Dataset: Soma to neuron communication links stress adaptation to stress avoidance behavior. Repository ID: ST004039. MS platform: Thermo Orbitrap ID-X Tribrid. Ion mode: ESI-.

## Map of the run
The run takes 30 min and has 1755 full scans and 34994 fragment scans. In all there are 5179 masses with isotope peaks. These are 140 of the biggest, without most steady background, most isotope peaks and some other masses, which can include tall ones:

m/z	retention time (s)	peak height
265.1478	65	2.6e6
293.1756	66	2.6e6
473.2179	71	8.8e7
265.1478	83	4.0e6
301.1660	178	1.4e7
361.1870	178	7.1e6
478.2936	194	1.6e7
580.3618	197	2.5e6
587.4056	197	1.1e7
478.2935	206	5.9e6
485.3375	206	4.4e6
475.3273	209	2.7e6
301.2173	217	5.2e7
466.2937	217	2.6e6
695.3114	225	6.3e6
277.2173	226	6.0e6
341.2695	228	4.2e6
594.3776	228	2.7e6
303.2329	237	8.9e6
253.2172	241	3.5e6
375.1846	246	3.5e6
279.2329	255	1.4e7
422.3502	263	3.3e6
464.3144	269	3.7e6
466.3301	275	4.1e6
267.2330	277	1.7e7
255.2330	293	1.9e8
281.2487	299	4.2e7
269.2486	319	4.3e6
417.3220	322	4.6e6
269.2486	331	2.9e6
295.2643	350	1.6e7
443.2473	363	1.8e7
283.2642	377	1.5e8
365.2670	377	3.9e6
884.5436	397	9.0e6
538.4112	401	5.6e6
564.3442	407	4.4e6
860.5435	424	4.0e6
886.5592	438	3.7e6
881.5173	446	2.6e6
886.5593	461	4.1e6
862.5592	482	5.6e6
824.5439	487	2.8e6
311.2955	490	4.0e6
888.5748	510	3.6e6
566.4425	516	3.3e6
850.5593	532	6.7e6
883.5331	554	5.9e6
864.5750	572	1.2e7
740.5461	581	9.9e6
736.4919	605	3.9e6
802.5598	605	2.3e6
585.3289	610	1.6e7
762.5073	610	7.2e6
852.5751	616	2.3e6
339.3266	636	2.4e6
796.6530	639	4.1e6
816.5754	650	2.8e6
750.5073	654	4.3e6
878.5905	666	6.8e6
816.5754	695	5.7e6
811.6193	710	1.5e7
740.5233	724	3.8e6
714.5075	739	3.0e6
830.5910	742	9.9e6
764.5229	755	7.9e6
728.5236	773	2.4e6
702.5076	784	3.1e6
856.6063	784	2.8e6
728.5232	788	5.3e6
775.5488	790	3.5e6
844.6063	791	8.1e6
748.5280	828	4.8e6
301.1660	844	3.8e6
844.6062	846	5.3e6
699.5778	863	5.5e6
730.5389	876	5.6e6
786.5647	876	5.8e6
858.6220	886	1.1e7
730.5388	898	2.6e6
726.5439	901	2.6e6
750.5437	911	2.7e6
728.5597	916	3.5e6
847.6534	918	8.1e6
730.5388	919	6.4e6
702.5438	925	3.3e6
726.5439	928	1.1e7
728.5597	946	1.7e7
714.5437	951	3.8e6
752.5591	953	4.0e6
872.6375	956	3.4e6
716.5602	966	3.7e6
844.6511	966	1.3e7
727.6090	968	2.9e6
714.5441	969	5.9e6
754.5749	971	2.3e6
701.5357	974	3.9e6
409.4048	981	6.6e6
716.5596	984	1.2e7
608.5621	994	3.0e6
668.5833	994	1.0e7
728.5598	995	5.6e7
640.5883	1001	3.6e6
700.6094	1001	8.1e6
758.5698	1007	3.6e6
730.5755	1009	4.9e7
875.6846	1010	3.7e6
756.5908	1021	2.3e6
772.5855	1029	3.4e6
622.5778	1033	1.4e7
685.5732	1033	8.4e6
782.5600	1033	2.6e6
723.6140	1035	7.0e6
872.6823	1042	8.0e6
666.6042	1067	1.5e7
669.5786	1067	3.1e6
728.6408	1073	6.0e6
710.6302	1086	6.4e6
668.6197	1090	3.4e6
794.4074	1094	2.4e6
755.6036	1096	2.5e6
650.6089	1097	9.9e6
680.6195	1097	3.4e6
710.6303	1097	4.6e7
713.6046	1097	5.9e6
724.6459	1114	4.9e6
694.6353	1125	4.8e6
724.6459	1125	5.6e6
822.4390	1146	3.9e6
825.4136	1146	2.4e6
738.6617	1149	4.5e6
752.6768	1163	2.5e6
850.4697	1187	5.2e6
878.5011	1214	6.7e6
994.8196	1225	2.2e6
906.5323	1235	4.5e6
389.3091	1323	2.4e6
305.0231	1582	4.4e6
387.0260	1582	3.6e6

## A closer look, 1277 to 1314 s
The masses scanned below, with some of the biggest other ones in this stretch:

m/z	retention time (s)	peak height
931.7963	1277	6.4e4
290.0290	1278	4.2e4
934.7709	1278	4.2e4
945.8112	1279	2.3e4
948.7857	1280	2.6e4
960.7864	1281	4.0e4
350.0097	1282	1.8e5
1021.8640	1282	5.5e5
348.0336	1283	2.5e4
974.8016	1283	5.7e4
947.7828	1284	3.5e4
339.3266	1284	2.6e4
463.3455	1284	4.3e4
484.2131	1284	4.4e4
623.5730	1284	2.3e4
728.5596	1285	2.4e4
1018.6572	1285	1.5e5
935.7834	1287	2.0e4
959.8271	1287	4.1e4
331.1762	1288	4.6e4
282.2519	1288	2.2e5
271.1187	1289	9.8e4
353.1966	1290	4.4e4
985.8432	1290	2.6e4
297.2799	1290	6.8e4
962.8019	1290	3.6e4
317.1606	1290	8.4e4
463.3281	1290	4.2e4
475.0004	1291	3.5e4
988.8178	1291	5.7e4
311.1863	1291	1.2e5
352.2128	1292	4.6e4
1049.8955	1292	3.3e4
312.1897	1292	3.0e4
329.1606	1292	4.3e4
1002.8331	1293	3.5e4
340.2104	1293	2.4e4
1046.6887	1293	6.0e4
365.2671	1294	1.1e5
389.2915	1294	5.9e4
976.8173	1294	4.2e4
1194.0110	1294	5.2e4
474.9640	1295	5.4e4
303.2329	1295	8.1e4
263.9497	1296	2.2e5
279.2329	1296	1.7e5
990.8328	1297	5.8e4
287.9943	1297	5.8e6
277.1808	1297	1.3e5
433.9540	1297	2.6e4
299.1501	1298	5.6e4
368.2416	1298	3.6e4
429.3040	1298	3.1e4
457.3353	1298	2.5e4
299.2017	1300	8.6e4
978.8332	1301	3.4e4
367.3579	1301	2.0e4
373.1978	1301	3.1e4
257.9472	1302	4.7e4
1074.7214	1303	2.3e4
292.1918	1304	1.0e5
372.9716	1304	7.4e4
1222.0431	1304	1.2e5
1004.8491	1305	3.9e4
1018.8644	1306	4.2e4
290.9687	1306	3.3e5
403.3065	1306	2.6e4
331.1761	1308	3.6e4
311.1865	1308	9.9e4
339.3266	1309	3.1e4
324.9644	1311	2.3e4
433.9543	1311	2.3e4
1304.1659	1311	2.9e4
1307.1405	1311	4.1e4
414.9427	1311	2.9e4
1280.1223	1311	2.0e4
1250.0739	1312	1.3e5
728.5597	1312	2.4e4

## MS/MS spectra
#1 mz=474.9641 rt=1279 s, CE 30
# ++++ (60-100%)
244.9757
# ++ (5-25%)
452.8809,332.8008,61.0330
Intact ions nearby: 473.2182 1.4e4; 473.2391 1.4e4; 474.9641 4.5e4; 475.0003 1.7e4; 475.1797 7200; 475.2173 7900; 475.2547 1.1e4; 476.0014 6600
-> Reads as inorganic or metal-containing ion.

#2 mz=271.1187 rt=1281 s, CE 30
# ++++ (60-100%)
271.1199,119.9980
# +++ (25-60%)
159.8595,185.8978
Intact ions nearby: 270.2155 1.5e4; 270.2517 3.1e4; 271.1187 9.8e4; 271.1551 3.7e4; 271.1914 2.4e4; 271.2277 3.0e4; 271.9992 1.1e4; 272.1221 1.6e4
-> The ion is C13H19O6-. A better scan would help confirm this. The spectrum may be mixed.

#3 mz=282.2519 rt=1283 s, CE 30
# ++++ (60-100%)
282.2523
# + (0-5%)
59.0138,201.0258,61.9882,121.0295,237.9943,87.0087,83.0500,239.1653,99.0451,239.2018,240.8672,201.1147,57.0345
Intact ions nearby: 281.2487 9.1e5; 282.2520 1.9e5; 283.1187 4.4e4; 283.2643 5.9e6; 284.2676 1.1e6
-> Unknown.

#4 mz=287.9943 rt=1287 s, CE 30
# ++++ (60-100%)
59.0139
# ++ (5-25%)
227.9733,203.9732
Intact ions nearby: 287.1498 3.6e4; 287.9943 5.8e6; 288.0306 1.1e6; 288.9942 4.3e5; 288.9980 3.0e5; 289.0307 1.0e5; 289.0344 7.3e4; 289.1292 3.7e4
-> Tentative formulas, best first: C8H8N3O5P2-, score 0.66. Top candidate: [M-H]- of C8H9N3O5P2. Assuming C8H8N3O5P2-: assigned ions: 227.9733 C6H4N3O3P2-, 203.9732 C4H4N3O3P2-, 59.0139 C2H3O2-. Mass differences fit C2H4O2 to 227.9733.

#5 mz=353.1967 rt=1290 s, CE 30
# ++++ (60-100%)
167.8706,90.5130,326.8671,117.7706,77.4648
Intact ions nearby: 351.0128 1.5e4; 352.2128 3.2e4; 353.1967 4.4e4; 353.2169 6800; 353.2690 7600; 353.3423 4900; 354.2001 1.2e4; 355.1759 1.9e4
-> The ion is C19H29O6-. A better scan would help confirm this. Some main peaks are unassigned, so the spectrum may be mixed.

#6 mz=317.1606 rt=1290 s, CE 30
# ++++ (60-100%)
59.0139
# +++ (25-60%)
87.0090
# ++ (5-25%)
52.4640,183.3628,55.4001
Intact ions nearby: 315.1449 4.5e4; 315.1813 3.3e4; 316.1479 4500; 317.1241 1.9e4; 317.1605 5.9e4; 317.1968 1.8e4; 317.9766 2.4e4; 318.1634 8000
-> Best ion formula, uncertain: C15H25O7-. A better scan would help confirm this.
Peaks: 87.0090: C3H3O3-; 59.0139: C2H3O2-

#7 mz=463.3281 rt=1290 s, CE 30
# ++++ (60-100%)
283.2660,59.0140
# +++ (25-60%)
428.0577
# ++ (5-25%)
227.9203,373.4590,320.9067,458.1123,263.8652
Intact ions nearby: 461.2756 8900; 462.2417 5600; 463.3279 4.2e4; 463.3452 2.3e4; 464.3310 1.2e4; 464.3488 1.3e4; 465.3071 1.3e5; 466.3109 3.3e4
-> Best ion formula, uncertain: C24H47O8-. A better scan would help confirm this.

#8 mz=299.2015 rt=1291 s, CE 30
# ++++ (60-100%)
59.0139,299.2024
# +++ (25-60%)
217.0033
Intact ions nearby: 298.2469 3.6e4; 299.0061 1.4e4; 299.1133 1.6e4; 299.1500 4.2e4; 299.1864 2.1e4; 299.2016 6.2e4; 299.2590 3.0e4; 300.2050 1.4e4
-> Best ion formula, uncertain: C20H27O2-. The spectrum may be mixed.
Candidates for C20H28O2 [M-H]-, with the chance of each: dehydroabietic acid, CC(C)c1ccc2c(c1)CCC1C(C)(C(=O)O)CCCC21C 0.13; CC1=CC23CCC4C5(C)CCCC4(COC5=O)C2CCC1C3 0.04; other 0.83
Peaks: 299.2024: precursor; 59.0139: C2H3O2-

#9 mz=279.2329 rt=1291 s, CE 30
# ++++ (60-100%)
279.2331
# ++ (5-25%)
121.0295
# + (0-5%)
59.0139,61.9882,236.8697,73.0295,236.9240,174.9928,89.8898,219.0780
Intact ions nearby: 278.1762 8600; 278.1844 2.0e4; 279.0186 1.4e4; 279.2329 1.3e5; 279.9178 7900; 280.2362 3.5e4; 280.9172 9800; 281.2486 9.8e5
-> The ion is C18H31O2-.

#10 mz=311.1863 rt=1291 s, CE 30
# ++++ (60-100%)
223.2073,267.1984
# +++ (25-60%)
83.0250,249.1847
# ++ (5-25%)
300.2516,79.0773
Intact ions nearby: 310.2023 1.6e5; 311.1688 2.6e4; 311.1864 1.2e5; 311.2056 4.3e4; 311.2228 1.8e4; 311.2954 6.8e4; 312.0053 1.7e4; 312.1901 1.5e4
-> The ion is C17H27O5-. A better scan would help confirm this. The spectrum may be mixed.

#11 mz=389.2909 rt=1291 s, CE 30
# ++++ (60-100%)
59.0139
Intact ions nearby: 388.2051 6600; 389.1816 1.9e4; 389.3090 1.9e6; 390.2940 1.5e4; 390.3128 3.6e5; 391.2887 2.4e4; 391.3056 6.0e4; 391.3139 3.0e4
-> Best ion formula, uncertain: C21H41O6-. The spectrum may be mixed.
Peaks: 59.0139: C2H3O2-

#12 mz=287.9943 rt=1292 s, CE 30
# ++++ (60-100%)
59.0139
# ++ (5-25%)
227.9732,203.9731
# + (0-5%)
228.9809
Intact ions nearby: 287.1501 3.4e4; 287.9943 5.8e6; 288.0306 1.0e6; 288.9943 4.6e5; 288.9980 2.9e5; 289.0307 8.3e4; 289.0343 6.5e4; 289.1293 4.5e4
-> Tentative formulas, best first: C8H8N3O5P2-, score 0.68. Top candidate: [M-H]- of C8H9N3O5P2. Assuming C8H8N3O5P2-: fragment formulas: 227.9732 C6H4N3O3P2-, 203.9731 C4H4N3O3P2-, 59.0139 C2H3O2-. Mass differences fit C2H4O2 to 227.9732.

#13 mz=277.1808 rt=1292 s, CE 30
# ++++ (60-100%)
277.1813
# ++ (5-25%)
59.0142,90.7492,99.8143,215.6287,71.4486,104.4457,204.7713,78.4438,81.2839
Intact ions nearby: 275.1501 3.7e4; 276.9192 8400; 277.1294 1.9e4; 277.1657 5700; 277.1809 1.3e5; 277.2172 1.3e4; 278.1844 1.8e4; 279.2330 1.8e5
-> The ion is C17H25O3-. A better scan would help confirm this.

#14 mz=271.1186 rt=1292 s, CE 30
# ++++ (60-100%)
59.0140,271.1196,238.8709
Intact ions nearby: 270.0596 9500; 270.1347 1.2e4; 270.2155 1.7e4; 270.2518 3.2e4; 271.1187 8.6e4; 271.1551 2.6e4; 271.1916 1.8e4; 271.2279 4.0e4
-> Best ion formula, uncertain: C13H19O6-. A better scan would help confirm this. The spectrum may be mixed.
Candidates for C13H20O6 [M-H]-, with the chance of each: Cylindrolactone A, CC1CCC(=O)CC(CC(O)C(=O)O)CCC(=O)O1 0.09; Asperitaconic acid B, C=C(C(=O)O)C(CCCCCCOC(C)=O)C(=O)O 0.04; CC(=O)OC1CC(C)(C)C2(O)C(=O)C(O)OC2(C)C1 0.03; other 0.84
Peaks: 271.1196: precursor; 59.0140: C2H3O2-

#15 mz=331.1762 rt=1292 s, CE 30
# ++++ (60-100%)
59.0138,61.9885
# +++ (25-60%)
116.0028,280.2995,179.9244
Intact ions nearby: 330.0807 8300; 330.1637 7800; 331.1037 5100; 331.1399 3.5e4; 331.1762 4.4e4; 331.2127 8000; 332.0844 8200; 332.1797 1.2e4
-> Best ion formula, uncertain: C16H27O7-. A better scan would help confirm this. Some main peaks are unassigned, so the spectrum may be mixed. The spectrum may be mixed.

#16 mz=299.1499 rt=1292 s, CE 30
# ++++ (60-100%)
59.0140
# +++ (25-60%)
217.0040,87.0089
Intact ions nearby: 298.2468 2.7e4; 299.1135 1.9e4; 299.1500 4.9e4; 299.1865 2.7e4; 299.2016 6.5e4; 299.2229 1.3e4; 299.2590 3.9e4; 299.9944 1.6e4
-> Best ion formula, uncertain: C15H23O6-. A better scan would help confirm this. The spectrum may be mixed.
Peaks: 87.0089: C3H3O3-; 59.0140: C2H3O2-

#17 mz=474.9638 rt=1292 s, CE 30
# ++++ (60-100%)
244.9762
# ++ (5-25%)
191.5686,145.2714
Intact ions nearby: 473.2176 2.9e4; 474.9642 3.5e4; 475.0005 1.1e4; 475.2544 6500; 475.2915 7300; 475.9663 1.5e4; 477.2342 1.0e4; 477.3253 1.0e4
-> Reads as inorganic or metal-containing ion. A better scan would help confirm this.

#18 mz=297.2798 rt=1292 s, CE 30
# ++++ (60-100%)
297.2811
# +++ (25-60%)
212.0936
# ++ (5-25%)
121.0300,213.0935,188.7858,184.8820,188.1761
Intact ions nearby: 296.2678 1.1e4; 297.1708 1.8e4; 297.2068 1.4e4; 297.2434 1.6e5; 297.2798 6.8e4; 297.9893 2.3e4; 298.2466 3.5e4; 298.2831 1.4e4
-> Best ion formula, uncertain: C19H37O2-. The spectrum may be mixed.

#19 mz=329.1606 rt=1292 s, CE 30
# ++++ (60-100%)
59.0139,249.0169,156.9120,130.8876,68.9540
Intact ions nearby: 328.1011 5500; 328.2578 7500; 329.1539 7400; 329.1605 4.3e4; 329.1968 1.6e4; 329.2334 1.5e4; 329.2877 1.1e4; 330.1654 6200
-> Best ion formula, uncertain: C16H25O7-. A better scan would help confirm this. Some main peaks are unassigned, so the spectrum may be mixed. The spectrum may be mixed.

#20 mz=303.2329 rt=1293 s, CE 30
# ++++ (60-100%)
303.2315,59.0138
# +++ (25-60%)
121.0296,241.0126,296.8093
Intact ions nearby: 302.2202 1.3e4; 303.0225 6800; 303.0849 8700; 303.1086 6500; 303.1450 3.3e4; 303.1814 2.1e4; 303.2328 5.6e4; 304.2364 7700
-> Best ion formula, uncertain: C20H31O2-. The spectrum may be mixed.
Peaks: 303.2315: precursor; 121.0296: C7H5O2- (loss of C13H26); 59.0138: C2H3O2-

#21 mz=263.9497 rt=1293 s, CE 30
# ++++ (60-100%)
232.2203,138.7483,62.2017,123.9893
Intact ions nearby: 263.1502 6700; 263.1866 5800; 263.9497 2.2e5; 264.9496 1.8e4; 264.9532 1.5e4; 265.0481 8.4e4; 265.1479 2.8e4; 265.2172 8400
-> Reads as inorganic or metal-containing ion. A better scan would help confirm this.

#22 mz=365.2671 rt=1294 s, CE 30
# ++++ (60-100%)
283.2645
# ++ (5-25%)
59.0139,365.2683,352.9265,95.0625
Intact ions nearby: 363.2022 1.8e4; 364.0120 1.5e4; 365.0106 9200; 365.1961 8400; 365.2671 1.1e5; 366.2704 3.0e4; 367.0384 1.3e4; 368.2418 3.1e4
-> Likely formula C19H38O2 ([M-H+HCOONa]-, ion C20H38NaO4-). This ion alone may not settle the call.
Peaks: 365.2683: precursor; 283.2645: C18H35O2- (loss of C2H3NaO2); 59.0139: C2H3O2-

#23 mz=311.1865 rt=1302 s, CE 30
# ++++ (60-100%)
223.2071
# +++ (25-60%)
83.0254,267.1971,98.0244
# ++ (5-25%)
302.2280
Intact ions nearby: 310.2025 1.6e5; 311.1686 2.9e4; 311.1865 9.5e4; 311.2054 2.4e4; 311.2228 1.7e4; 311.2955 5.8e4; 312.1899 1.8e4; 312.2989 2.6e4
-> Likely formula C17H28O5 ([M-H]-, ion C17H27O5-). A better scan would help confirm this. The spectrum may be mixed.
Candidates for C17H28O5 [M-H]-, with the chance of each: COC(C)(C)CCCC(C)CC=C(C(=O)O)C(C)=CC(=O)O 0.42; 5-oxo-2-(1-oxododecan-2-yl)oxolane-2-carboxylic acid, CCCCCCCCCCC(C=O)C1(C(=O)O)CCC(=O)O1 0.06; other 0.52
Peaks: 267.1971: C16H27O3- (loss of CO2); 223.2071: C15H27O- (loss of C2O4)

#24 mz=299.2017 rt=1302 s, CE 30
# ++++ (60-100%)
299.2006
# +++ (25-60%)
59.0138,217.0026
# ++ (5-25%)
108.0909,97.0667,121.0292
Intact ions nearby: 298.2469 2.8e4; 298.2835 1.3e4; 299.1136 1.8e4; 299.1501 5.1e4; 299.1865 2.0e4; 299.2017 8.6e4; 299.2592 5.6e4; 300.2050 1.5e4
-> The ion is C20H27O2-. A better scan would help confirm this. The spectrum may be mixed.
Peaks: 299.2006: precursor; 121.0292: C7H5O2- (loss of C13H22); 97.0667: C6H9O-; 59.0138: C2H3O2-

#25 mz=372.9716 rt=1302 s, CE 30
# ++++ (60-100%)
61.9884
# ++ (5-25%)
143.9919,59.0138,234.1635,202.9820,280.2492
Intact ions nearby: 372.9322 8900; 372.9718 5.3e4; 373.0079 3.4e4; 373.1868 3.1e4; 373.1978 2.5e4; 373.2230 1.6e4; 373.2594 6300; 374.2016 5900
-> Tentative formulas, best first: C13H10ClN2O5S2-, score 0.23. The spectrum may be mixed.

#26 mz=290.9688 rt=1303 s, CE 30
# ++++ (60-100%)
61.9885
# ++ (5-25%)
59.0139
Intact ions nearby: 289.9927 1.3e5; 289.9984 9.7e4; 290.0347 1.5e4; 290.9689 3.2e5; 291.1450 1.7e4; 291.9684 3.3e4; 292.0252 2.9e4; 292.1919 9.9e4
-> Tentative formulas, best first: C8H5Cl2N4O4-, score 0.08.

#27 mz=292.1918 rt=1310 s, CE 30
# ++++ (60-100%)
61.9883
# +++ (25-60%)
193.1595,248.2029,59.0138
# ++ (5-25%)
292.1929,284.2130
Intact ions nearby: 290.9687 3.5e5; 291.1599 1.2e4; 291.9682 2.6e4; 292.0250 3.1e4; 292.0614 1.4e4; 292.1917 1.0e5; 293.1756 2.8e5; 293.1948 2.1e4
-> The ion is C17H26NO3-. This ion alone may not settle the call.
Peaks: 292.1929: precursor; 248.2029: C16H26NO- (loss of CO2); 193.1595: C13H21O- (loss of C4H5NO2); 59.0138: C2H3O2-

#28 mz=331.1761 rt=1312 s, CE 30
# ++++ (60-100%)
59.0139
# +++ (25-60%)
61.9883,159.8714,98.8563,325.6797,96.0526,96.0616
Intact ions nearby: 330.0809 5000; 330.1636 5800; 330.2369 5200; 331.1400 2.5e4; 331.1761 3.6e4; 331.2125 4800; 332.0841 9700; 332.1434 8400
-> Best ion formula, uncertain: C16H27O7-. A better scan would help confirm this. Some main peaks are unassigned, so the spectrum may be mixed.

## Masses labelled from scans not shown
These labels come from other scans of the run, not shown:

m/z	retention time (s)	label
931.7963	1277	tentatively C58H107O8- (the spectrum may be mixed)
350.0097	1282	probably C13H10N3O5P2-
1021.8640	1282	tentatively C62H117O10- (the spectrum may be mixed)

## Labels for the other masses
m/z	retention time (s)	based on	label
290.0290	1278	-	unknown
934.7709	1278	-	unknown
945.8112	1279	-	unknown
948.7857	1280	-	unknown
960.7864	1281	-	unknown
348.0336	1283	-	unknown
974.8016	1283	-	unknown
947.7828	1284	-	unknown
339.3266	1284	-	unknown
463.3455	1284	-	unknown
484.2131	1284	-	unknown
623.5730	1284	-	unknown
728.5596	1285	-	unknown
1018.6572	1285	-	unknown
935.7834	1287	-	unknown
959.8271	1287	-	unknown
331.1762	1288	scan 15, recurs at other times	tentatively C16H27O7- (the spectrum may be mixed) (perhaps background, or a peak's tail)
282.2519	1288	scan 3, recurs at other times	unknown (perhaps background, or a peak's tail)
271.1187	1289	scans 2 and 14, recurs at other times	probably C13H19O6- (the spectrum may be mixed) (perhaps background, or a peak's tail)
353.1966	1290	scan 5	probably C19H29O6- (the spectrum may be mixed)
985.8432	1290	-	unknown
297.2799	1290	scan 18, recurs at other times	tentatively C19H37O2- (the spectrum may be mixed) (perhaps background, or a peak's tail)
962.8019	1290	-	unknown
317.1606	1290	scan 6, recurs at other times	tentatively C15H25O7- (perhaps background, or a peak's tail)
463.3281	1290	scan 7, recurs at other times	tentatively C24H47O8- (perhaps background, or a peak's tail)
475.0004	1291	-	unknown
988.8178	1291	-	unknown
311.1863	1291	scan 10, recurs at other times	probably C17H27O5- (the spectrum may be mixed) (perhaps background, or a peak's tail)
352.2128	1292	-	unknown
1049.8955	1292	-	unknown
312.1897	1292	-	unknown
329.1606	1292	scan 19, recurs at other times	tentatively C16H25O7- (the spectrum may be mixed) (perhaps background, or a peak's tail)
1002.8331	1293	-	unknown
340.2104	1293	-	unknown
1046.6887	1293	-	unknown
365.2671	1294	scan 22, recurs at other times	probably C19H38O2 [M-H+HCOONa]- (perhaps background, or a peak's tail)
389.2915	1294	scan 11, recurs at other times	tentatively C21H41O6- (the spectrum may be mixed) (perhaps background, or a peak's tail)
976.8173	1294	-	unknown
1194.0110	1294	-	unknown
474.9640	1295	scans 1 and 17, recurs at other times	probably an inorganic or metal-containing ion (perhaps background, or a peak's tail)
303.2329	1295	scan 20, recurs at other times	tentatively C20H31O2- (the spectrum may be mixed) (perhaps background, or a peak's tail)
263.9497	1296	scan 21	probably an inorganic or metal-containing ion
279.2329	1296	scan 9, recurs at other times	probably C18H31O2- (perhaps background, or a peak's tail)
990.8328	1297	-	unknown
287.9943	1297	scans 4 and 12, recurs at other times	unknown (perhaps background, or a peak's tail)
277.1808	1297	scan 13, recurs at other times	probably C17H25O3- (perhaps background, or a peak's tail)
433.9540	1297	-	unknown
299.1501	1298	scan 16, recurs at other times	tentatively C15H23O6- (the spectrum may be mixed) (perhaps background, or a peak's tail)
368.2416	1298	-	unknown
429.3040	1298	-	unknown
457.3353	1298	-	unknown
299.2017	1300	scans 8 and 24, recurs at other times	tentatively C20H27O2- (the spectrum may be mixed) (perhaps background, or a peak's tail)
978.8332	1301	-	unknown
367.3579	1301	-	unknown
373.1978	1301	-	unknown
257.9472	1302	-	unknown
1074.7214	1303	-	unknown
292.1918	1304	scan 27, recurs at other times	probably C17H26NO3- (perhaps background, or a peak's tail)
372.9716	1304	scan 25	unknown
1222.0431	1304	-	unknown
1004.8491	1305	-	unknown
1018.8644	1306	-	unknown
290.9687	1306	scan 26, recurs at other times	unknown (perhaps background, or a peak's tail)
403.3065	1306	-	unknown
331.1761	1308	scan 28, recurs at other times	tentatively C16H27O7- (the spectrum may be mixed) (perhaps background, or a peak's tail)
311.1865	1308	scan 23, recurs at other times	probably C17H28O5 [M-H]- (the spectrum may be mixed) (perhaps background, or a peak's tail)
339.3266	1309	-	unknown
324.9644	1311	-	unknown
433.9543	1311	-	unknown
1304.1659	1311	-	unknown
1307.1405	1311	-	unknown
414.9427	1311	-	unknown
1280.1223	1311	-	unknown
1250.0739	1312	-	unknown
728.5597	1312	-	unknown